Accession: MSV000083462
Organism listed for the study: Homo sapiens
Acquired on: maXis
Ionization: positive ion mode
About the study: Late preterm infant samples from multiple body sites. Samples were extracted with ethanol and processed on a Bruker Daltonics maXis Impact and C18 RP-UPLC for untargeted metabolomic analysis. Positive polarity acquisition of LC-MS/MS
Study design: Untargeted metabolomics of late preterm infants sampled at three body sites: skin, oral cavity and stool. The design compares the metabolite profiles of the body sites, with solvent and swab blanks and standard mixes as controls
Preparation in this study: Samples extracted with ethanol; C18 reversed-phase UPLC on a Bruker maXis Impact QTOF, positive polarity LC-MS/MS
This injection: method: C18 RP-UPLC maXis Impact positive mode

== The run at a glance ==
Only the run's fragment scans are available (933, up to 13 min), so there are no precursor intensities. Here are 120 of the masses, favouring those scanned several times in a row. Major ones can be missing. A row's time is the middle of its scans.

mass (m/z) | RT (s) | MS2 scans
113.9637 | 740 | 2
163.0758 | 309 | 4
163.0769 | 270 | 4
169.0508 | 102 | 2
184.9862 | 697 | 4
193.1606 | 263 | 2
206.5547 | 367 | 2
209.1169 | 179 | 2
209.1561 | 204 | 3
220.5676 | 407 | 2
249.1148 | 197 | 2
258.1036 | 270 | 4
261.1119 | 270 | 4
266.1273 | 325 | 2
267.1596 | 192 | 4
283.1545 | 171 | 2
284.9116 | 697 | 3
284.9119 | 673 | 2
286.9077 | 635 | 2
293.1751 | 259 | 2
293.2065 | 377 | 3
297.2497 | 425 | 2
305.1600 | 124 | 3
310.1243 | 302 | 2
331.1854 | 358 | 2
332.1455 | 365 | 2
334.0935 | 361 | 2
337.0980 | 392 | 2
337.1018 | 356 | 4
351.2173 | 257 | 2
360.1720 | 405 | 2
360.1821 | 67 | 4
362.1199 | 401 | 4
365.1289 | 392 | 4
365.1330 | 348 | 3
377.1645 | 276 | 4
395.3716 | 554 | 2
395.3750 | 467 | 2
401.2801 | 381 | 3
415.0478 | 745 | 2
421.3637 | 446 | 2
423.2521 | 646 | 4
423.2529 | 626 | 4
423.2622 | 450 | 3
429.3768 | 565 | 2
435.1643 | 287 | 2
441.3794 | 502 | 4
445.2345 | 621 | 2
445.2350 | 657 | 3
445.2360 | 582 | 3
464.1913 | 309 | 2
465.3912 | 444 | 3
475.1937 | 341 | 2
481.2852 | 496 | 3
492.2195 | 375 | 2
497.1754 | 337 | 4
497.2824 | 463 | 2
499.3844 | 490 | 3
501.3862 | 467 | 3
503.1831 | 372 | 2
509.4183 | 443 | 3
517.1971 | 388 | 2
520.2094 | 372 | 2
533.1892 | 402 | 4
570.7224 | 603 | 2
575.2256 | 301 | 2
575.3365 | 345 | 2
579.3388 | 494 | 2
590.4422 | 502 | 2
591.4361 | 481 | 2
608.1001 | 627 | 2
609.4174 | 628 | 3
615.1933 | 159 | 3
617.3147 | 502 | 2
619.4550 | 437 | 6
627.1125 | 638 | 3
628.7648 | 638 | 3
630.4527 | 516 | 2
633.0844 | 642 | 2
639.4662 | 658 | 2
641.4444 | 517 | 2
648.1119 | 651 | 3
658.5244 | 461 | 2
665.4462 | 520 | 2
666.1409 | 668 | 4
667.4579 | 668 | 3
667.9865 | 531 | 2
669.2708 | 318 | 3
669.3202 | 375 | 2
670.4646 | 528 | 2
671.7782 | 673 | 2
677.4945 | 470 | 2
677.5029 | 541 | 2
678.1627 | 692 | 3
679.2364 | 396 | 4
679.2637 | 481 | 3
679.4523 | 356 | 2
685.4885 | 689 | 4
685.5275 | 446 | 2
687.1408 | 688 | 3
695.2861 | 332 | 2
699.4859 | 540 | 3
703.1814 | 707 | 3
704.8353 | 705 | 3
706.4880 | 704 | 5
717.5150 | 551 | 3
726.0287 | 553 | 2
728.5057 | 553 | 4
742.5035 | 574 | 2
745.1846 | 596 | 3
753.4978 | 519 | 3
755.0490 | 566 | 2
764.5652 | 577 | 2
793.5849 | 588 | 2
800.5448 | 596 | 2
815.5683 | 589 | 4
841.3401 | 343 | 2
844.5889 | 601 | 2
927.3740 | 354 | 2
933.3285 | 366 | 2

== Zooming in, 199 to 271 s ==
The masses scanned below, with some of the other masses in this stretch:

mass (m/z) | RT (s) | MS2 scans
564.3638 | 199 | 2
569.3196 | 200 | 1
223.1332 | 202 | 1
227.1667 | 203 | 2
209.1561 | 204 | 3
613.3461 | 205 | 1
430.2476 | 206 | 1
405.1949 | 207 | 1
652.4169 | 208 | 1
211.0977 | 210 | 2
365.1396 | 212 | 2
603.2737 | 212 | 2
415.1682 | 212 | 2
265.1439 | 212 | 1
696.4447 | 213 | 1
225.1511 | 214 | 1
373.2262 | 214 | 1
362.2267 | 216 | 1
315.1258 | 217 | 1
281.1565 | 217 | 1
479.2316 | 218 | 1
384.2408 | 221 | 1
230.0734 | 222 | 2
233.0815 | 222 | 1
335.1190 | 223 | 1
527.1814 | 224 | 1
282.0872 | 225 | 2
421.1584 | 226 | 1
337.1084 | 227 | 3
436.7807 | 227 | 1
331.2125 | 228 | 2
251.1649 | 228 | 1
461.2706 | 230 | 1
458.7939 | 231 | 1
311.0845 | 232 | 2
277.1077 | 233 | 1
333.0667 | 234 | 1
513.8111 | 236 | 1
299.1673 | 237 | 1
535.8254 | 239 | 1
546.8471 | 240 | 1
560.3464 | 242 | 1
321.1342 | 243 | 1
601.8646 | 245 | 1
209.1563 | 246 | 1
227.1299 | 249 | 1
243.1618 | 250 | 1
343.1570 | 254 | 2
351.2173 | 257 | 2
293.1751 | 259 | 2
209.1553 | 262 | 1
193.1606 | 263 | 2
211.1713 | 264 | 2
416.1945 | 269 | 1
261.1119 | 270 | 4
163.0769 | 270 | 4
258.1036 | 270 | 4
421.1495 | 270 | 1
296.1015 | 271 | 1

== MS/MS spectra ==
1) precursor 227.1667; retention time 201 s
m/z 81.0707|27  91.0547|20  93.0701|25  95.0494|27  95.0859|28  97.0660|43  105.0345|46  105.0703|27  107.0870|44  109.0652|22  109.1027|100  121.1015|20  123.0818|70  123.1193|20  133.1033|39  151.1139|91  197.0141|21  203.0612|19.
Likely formula C13H22O3 ([M+H]+, ion C13H23O3+).
Peak formulas, by exact mass: 151.1139: C10H15O+; 123.0818: C8H11O+; 121.1015: C9H13+; 109.1027: C8H13+; 109.0652: C7H9O+; 107.0870: C8H11+; 105.0703: C8H9+; 105.0345: C7H5O+; 97.0660: C6H9O+; 95.0859: C7H11+; 95.0494: C6H7O+; 93.0701: C7H9+; 91.0547: C7H7+; 81.0707: C6H9+

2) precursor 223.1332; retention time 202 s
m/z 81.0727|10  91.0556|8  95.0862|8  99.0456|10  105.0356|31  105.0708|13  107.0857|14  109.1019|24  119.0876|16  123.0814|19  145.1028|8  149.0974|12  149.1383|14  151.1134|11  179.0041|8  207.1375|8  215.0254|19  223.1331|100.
Tentative composition C13H19O3+.
Peak formulas, by exact mass: 223.1331: C13H19O3+ precursor; 151.1134: C10H15O+; 149.0974: C10H13O+; 145.1028: C11H13+; 123.0814: C8H11O+; 119.0876: C9H11+; 109.1019: C8H13+; 107.0857: C8H11+; 105.0708: C8H9+; 105.0356: C7H5O+; 99.0456: C5H7O2+; 95.0862: C7H11+; 91.0556: C7H7+

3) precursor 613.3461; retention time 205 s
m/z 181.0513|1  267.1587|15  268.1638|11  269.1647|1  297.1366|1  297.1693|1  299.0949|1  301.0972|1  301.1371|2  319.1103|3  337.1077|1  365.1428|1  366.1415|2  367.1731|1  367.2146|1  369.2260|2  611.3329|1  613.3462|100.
[M+Na]+ of C26H54O14, probably HO-PEG13-OH, OCCOCCOCCOCCOCCOCCOCCOCCOCCOCCOCCOCCOCCO. Another ion of the same compound would help confirm this.
Peak formulas, by exact mass: 613.3462: C26H54NaO14+ precursor; 365.1428: C13H26NaO10+; 297.1366: C15H21O6+; 181.0513: C9H9O4+

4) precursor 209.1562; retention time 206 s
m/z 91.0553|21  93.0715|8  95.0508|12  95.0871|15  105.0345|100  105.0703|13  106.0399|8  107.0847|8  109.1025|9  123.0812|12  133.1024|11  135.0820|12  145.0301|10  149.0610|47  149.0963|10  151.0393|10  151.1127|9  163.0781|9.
Ion formula C13H21O2+; adduct and structure open. A better scan would help confirm this.
Peak formulas, by exact mass: 151.1127: C10H15O+; 149.0963: C10H13O+; 135.0820: C9H11O+; 133.1024: C10H13+; 123.0812: C8H11O+; 109.1025: C8H13+; 107.0847: C8H11+; 105.0703: C8H9+; 105.0345: C7H5O+; 95.0871: C7H11+; 95.0508: C6H7O+; 93.0715: C7H9+; 91.0553: C7H7+

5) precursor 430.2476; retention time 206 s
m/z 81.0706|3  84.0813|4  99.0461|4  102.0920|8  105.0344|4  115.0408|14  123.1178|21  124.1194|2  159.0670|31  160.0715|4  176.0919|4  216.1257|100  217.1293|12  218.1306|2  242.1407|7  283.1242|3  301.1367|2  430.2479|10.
[M+H]+ of C21H35NO8, probably COC(=O)CCC(=O)OCCN1C(C)(C)CC(OC(=O)CCC(=O)OC)CC1(C)C. Class: Carboxylic acids and derivatives.
Peak formulas, by exact mass: 430.2479: C21H36NO8+ precursor; 242.1407: C12H20NO4+; 216.1257: C10H18NO4+; 176.0919: C7H14NO4+; 159.0670: C7H11O4+; 123.1178: C9H15+; 115.0408: C5H7O3+; 102.0920: C5H12NO+; 99.0461: C5H7O2+
Candidates for C21H35NO8 [M+H]+, with the chance of each: COC(=O)CCC(=O)OCCN1C(C)(C)CC(OC(=O)CCC(=O)OC)CC1(C)C: 0.78; other: 0.22

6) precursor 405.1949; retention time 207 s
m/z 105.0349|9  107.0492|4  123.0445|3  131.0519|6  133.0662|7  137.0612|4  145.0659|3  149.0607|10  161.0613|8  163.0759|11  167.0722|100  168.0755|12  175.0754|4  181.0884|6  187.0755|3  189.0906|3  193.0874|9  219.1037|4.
Ion formula C22H29O7+; adduct and structure open.
Peak formulas, by exact mass: 219.1037: C13H15O3+; 193.0874: C11H13O3+; 181.0884: C10H13O3+; 175.0754: C11H11O2+; 167.0722: C9H11O3+; 163.0759: C10H11O2+; 161.0613: C10H9O2+; 149.0607: C9H9O2+; 133.0662: C9H9O+; 105.0349: C7H5O+

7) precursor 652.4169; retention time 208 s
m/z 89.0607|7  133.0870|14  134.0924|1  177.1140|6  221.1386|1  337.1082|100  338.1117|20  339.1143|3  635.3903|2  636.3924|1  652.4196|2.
Tentative composition C28H62NO15+.

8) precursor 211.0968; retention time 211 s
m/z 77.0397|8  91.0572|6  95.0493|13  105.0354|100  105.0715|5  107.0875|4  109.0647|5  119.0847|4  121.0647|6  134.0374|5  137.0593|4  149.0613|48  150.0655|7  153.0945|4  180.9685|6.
[M+H]+ of C11H14O4, probably 2-(2-Hydroxyethoxy)ethyl benzoate, O=C(OCCOCCO)c1ccccc1.
Peak formulas, by exact mass: 149.0613: C9H9O2+; 137.0593: C8H9O2+; 121.0647: C8H9O+; 119.0847: C9H11+; 109.0647: C7H9O+; 107.0875: C8H11+; 105.0715: C8H9+; 105.0354: C7H5O+ benzoyl; 95.0493: C6H7O+; 77.0397: C6H5+ phenyl
Candidates for C11H14O4 [M+H]+, with the chance of each: 2-(2-Hydroxyethoxy)ethyl benzoate, O=C(OCCOCCO)c1ccccc1: 0.73; other: 0.27

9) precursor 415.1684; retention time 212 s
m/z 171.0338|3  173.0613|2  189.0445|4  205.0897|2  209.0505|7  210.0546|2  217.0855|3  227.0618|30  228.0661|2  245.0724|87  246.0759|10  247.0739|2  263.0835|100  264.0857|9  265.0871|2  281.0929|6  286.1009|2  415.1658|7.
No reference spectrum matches. Formula candidates: C22H27N2O4S+, score 0.45.

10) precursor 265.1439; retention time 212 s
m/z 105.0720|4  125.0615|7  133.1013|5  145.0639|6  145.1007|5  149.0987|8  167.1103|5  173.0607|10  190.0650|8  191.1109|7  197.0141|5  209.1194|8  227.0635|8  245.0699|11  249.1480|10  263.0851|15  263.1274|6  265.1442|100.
Tentative composition C15H21O4+.

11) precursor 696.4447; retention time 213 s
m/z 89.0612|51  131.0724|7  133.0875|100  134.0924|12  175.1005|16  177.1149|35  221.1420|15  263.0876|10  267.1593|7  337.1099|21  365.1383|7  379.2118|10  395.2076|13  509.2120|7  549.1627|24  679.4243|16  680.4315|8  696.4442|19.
Tentative composition C30H66NO16+. A better scan would help confirm this.
Peak formulas, by exact mass: 696.4442: C30H66NO16+ precursor; 379.2118: C21H31O6+; 267.1593: C15H23O4+; 263.0876: C21H11+; 133.0875: C6H13O3+; 89.0612: C4H9O2+

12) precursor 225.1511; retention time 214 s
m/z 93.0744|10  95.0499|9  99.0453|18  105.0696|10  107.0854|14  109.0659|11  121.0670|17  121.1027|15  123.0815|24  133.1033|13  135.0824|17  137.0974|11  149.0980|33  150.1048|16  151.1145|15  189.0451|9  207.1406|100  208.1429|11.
Likely formula C13H20O3 ([M+H]+, ion C13H21O3+).
Peak formulas, by exact mass: 207.1406: C13H19O2+; 149.0980: C10H13O+; 137.0974: C9H13O+; 135.0824: C9H11O+; 133.1033: C10H13+; 123.0815: C8H11O+; 121.1027: C9H13+; 109.0659: C7H9O+; 107.0854: C8H11+; 105.0696: C8H9+; 99.0453: C5H7O2+; 95.0499: C6H7O+

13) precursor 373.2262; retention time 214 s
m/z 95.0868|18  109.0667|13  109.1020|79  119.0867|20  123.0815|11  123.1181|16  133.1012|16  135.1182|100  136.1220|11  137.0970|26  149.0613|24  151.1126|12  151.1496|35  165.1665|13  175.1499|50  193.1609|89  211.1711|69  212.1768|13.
Tentatively CC1=C(CCC(C)OC2OC(CO)C(O)C(O)C2O)C(C)(C)CC(=O)C1 or a related isomer (C19H32O7, [M+H]+). Class: Fatty Acyls. A better scan would help confirm this.
Peak formulas, by exact mass: 211.1711: C13H23O2+; 193.1609: C13H21O+; 175.1499: C13H19+; 151.1496: C11H19+; 151.1126: C10H15O+; 149.0613: C9H9O2+; 137.0970: C9H13O+; 135.1182: C10H15+; 133.1012: C10H13+; 123.1181: C9H15+; 123.0815: C8H11O+; 119.0867: C9H11+; 109.1020: C8H13+; 109.0667: C7H9O+; 95.0868: C7H11+

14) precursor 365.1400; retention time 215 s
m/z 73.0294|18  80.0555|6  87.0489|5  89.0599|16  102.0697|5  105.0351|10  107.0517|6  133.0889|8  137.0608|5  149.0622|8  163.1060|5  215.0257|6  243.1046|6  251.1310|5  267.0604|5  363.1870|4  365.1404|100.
Tentatively Di(propylene glycol) dibenzoate, CC(COCC(C)OC(=O)c1ccccc1)OC(=O)c1ccccc1 or a related isomer (C20H22O5, [M+Na]+). A better scan would help confirm this.
Peak formulas, by exact mass: 365.1404: C20H22NaO5+ precursor; 267.0604: C14H12NaO4+; 251.1310: C14H19O4+; 243.1046: C15H15O3+; 137.0608: C8H9O2+; 105.0351: C7H5O+; 73.0294: C3H5O2+
Candidates for C20H22O5 [M+Na]+, with the chance of each: Di(propylene glycol) dibenzoate, CC(COCC(C)OC(=O)c1ccccc1)OC(=O)c1ccccc1: 0.10; 3-(3-benzoyloxypropoxy)propyl benzoate, O=C(OCCCOCCCOC(=O)c1ccccc1)c1ccccc1: 0.05; 2-(2-benzoyloxypropoxy)propyl benzoate, CC(COC(=O)c1ccccc1)OCC(C)OC(=O)c1ccccc1: 0.04; [2-(benzoyloxymethyl)-2-(hydroxymethyl)butyl] benzoate, CCC(CO)(COC(=O)c1ccccc1)COC(=O)c1ccccc1: 0.03; other: 0.78

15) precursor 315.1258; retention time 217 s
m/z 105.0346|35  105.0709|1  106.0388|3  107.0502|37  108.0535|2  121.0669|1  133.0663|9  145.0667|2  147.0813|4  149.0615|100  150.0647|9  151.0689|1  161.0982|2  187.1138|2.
Best structure, with high confidence: Diethylene glycol dibenzoate, O=C(OCCOCCOC(=O)c1ccccc1)c1ccccc1 (C18H18O5, [M+H]+).
Peak formulas, by exact mass: 149.0615: C9H9O2+; 133.0663: C9H9O+; 107.0502: C7H7O+; 105.0346: C7H5O+ benzoyl
Candidates for C18H18O5 [M+H]+, with the chance of each: Diethylene glycol dibenzoate, O=C(OCCOCCOC(=O)c1ccccc1)c1ccccc1: 0.91; other: 0.09

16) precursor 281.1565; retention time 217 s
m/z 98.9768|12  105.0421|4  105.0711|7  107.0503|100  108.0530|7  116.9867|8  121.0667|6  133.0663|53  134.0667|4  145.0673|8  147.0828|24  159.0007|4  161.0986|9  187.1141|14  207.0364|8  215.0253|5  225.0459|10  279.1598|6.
Likely formula C19H20O2 ([M+H]+, ion C19H21O2+). A better scan would help confirm this.
Peak formulas, by exact mass: 187.1141: C13H15O+; 133.0663: C9H9O+; 121.0667: C8H9O+; 107.0503: C7H7O+; 105.0711: C8H9+

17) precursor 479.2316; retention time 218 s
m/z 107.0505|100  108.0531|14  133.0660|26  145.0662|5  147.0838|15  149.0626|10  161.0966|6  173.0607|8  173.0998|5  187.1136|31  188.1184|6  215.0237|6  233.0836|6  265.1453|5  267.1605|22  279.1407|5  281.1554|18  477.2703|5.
Likely formula C25H34O9 ([M+H]+, ion C25H35O9+).
Peak formulas, by exact mass: 281.1554: C19H21O2+; 267.1605: C15H23O4+; 265.1453: C15H21O4+; 233.0836: C13H13O4+; 187.1136: C13H15O+; 173.0607: C11H9O2+; 161.0966: C11H13O+; 145.0662: C10H9O+; 133.0660: C9H9O+; 107.0505: C7H7O+
Candidates for C25H34O9 [M+H]+, with the chance of each: OCC1OC(OC(CCc2ccc(O)cc2)CC(O)CCc2ccc(O)cc2)C(O)C(O)C1O: 0.23; other: 0.77

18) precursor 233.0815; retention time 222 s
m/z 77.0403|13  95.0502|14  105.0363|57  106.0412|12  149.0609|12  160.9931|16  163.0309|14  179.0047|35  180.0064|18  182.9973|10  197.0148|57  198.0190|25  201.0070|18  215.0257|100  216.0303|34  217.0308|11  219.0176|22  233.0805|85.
Ion formula C11H14NaO4+; adduct and structure open. Another ion of the same compound would help confirm this. Much of the strong signal is not assigned to this ion.

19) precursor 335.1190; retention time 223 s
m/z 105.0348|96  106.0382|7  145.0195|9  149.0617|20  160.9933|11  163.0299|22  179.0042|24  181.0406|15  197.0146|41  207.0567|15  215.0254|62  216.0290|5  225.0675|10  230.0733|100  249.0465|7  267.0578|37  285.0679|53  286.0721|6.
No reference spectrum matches. Formula candidates: C15H19N4O3S+, score 0.11. Mass differences fit C5H8 to 267.0578.

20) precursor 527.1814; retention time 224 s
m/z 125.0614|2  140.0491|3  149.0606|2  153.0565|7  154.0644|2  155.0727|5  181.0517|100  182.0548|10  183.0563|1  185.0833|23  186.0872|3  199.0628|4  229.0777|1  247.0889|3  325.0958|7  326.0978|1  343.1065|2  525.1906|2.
Tentatively COc1cc(C(=O)OCC2OC(Oc3cc(OC)c(OC)c(OC)c3)C(O)C(O)C2O)cc(OC)c1O or a related isomer (C24H30O13, [M+H]+). Class: Tannins.
Peak formulas, by exact mass: 325.0958: C15H17O8+; 185.0833: C9H13O4+; 181.0517: C9H9O4+; 153.0565: C8H9O3+
Candidates for C24H30O13 [M+H]+, with the chance of each: COc1cc(C(=O)OCC2OC(Oc3cc(OC)c(OC)c(OC)c3)C(O)C(O)C2O)cc(OC)c1O: 0.12; COc1cc(OC)c(OC2OC(COC(=O)c3cc(OC)c(O)c(OC)c3)C(O)C(O)C2O)c(OC)c1 (in silico): 0.04; other: 0.84

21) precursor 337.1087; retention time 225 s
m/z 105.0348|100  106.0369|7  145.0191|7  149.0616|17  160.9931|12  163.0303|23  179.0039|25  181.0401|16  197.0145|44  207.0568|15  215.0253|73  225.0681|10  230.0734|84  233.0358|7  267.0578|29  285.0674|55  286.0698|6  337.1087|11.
Tentative composition C18H18NaO5+. A better scan would help confirm this. Much of the strong signal is not assigned to this ion.

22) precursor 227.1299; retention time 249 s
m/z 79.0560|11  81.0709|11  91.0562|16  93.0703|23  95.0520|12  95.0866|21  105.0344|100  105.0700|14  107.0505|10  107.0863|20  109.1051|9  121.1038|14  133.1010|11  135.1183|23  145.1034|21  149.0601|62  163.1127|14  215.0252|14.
Likely formula C12H18O4 ([M+H]+, ion C12H19O4+).
Peak formulas, by exact mass: 163.1127: C11H15O+; 149.0601: C9H9O2+; 135.1183: C10H15+; 133.1010: C10H13+; 107.0863: C8H11+; 107.0505: C7H7O+; 105.0700: C8H9+; 105.0344: C7H5O+; 95.0866: C7H11+; 93.0703: C7H9+; 91.0562: C7H7+; 81.0709: C6H9+; 79.0560: C6H7+

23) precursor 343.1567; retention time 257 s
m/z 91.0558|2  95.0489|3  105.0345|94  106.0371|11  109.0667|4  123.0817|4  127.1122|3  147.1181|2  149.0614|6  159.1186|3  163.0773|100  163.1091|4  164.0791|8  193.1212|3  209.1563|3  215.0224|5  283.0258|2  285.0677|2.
C20H22O5, [M+H]+: Di(propylene glycol) dibenzoate or an isomer (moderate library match). CC(COCC(C)OC(=O)c1ccccc1)OC(=O)c1ccccc1.
Peak formulas, by exact mass: 163.0773: C10H11O2+; 105.0345: C7H5O+; 91.0558: C7H7+

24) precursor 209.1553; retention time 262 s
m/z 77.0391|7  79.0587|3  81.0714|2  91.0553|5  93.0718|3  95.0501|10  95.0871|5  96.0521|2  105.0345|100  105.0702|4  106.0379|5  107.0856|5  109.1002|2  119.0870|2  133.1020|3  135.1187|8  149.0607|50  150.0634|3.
Ion formula C13H21O2+; adduct and structure open.
Peak formulas, by exact mass: 135.1187: C10H15+; 107.0856: C8H11+; 105.0702: C8H9+; 105.0345: C7H5O+; 95.0871: C7H11+; 95.0501: C6H7O+; 91.0553: C7H7+; 77.0391: C6H5+

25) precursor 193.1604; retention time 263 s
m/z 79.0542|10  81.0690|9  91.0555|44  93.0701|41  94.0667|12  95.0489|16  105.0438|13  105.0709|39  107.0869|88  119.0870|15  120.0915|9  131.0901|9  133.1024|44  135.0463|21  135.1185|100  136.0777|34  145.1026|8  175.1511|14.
Ion formula C13H21O+; adduct and structure open.
Peak formulas, by exact mass: 145.1026: C11H13+; 135.1185: C10H15+; 133.1024: C10H13+; 119.0870: C9H11+; 107.0869: C8H11+; 105.0709: C8H9+; 95.0489: C6H7O+; 93.0701: C7H9+; 91.0555: C7H7+; 81.0690: C6H9+; 79.0542: C6H7+

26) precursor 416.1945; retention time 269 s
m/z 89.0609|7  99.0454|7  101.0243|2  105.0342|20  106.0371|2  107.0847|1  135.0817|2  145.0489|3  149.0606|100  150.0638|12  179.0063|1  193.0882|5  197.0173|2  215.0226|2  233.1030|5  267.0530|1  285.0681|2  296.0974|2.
Likely formula C19H26O9 ([M+NH4]+, ion C19H30NO9+). Class: Benzene and substituted derivatives.
Peak formulas, by exact mass: 233.1030: C10H17O6+; 193.0882: C11H13O3+; 149.0606: C9H9O2+; 105.0342: C7H5O+; 99.0454: C5H7O2+; 89.0609: C4H9O2+
Candidates for C19H26O9 [M+NH4]+, with the chance of each: O=C(CCC(=O)OCCOCCOC(=O)c1ccccc1)OCCOCCO (in silico): 0.21; other: 0.79

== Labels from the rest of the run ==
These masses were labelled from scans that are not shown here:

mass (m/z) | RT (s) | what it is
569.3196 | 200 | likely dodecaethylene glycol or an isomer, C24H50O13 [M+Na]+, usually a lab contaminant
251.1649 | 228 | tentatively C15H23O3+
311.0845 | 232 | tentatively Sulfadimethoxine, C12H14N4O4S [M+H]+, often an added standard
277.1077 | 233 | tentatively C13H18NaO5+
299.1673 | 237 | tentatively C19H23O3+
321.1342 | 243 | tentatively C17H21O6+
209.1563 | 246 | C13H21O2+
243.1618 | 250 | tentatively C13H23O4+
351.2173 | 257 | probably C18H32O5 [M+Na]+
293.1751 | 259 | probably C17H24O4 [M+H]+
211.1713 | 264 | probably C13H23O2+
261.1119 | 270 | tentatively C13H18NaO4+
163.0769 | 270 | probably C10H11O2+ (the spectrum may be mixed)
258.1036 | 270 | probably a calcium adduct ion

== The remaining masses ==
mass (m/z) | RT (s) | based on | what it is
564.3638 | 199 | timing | probably [M+NH4]+ of the molecule that gives 569.3196 (likely dodecaethylene glycol or an isomer), usually a lab contaminant
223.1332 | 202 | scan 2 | tentatively C13H19O3+
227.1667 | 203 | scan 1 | probably C13H22O3 [M+H]+
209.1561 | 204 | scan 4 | probably C13H21O2+
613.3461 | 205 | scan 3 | likely HO-PEG13-OH, C26H54O14 [M+Na]+, usually a lab contaminant
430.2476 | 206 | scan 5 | likely COC(=O)CCC(=O)OCCN1C(C)(C)CC(OC(=O)CCC(=O)OC)CC1(C)C, C21H35NO8 [M+H]+, usually a lab contaminant
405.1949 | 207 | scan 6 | C22H29O7+
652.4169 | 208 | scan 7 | tentatively C28H62NO15+
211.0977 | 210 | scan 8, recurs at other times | likely 2-(2-Hydroxyethoxy)ethyl benzoate, C11H14O4 [M+H]+, usually a lab contaminant (perhaps background, or a peak's tail)
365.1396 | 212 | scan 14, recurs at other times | tentatively Di(propylene glycol) dibenzoate or an isomer, C20H22O5 [M+Na]+, usually a lab contaminant (perhaps background, or a peak's tail)
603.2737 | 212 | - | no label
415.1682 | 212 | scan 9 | no label
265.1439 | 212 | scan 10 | tentatively C15H21O4+
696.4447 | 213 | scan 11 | tentatively C30H66NO16+
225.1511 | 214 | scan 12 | probably C13H20O3 [M+H]+
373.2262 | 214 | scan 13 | tentatively CC1=C(CCC(C)OC2OC(CO)C(O)C(O)C2O)C(C)(C)CC(=O)C1 or an isomer, C19H32O7 [M+H]+
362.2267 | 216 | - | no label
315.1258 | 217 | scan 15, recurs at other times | Diethylene glycol dibenzoate, C18H18O5 [M+H]+, usually a lab contaminant (perhaps background, or a peak's tail)
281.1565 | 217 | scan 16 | probably C19H20O2 [M+H]+
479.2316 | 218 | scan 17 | probably C25H34O9 [M+H]+
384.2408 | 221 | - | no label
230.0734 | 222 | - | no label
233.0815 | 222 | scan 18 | probably C11H14NaO4+ (the spectrum may be mixed)
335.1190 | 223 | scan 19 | no label
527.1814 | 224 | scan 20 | tentatively COc1cc(C(=O)OCC2OC(Oc3cc(OC)c(OC)c(OC)c3)C(O)C(O)C2O)cc(OC)c1O or an isomer, C24H30O13 [M+H]+
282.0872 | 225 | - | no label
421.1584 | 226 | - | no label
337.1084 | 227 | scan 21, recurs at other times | tentatively C18H18NaO5+ (the spectrum may be mixed) (perhaps background, or a peak's tail)
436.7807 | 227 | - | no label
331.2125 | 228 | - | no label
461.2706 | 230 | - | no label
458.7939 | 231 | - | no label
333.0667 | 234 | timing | probably [M+Na]+ of the molecule that gives 311.0845 (tentatively Sulfadimethoxine), often an added standard
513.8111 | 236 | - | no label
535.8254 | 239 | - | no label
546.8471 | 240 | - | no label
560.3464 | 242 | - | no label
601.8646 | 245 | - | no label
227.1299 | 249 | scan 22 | probably C12H18O4 [M+H]+
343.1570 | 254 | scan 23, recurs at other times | tentatively Di(propylene glycol) dibenzoate or an isomer, C20H22O5 [M+H]+, usually a lab contaminant (perhaps background, or a peak's tail)
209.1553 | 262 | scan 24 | C13H21O2+
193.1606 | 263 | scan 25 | C13H21O+
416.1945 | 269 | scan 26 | probably C19H26O9 [M+NH4]+
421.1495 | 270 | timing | probably [M+Na]+ of the molecule that gives 416.1945 (C19H26O9)
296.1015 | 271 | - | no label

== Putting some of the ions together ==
- At 200 s, 2 masses probably come from one molecule, likely dodecaethylene glycol or an isomer (C24H50O13), usually a lab contaminant: 569.3196 [M+Na]+ and 564.3638 [M+NH4]+.
- At 232 s, 2 masses probably come from one molecule, tentatively Sulfadimethoxine (C12H14N4O4S), often an added standard: 311.0845 [M+H]+ and 333.0667 [M+Na]+.
- At 269 s, 2 masses probably come from one molecule, C19H26O9: 416.1945 [M+NH4]+ and 421.1495 [M+Na]+.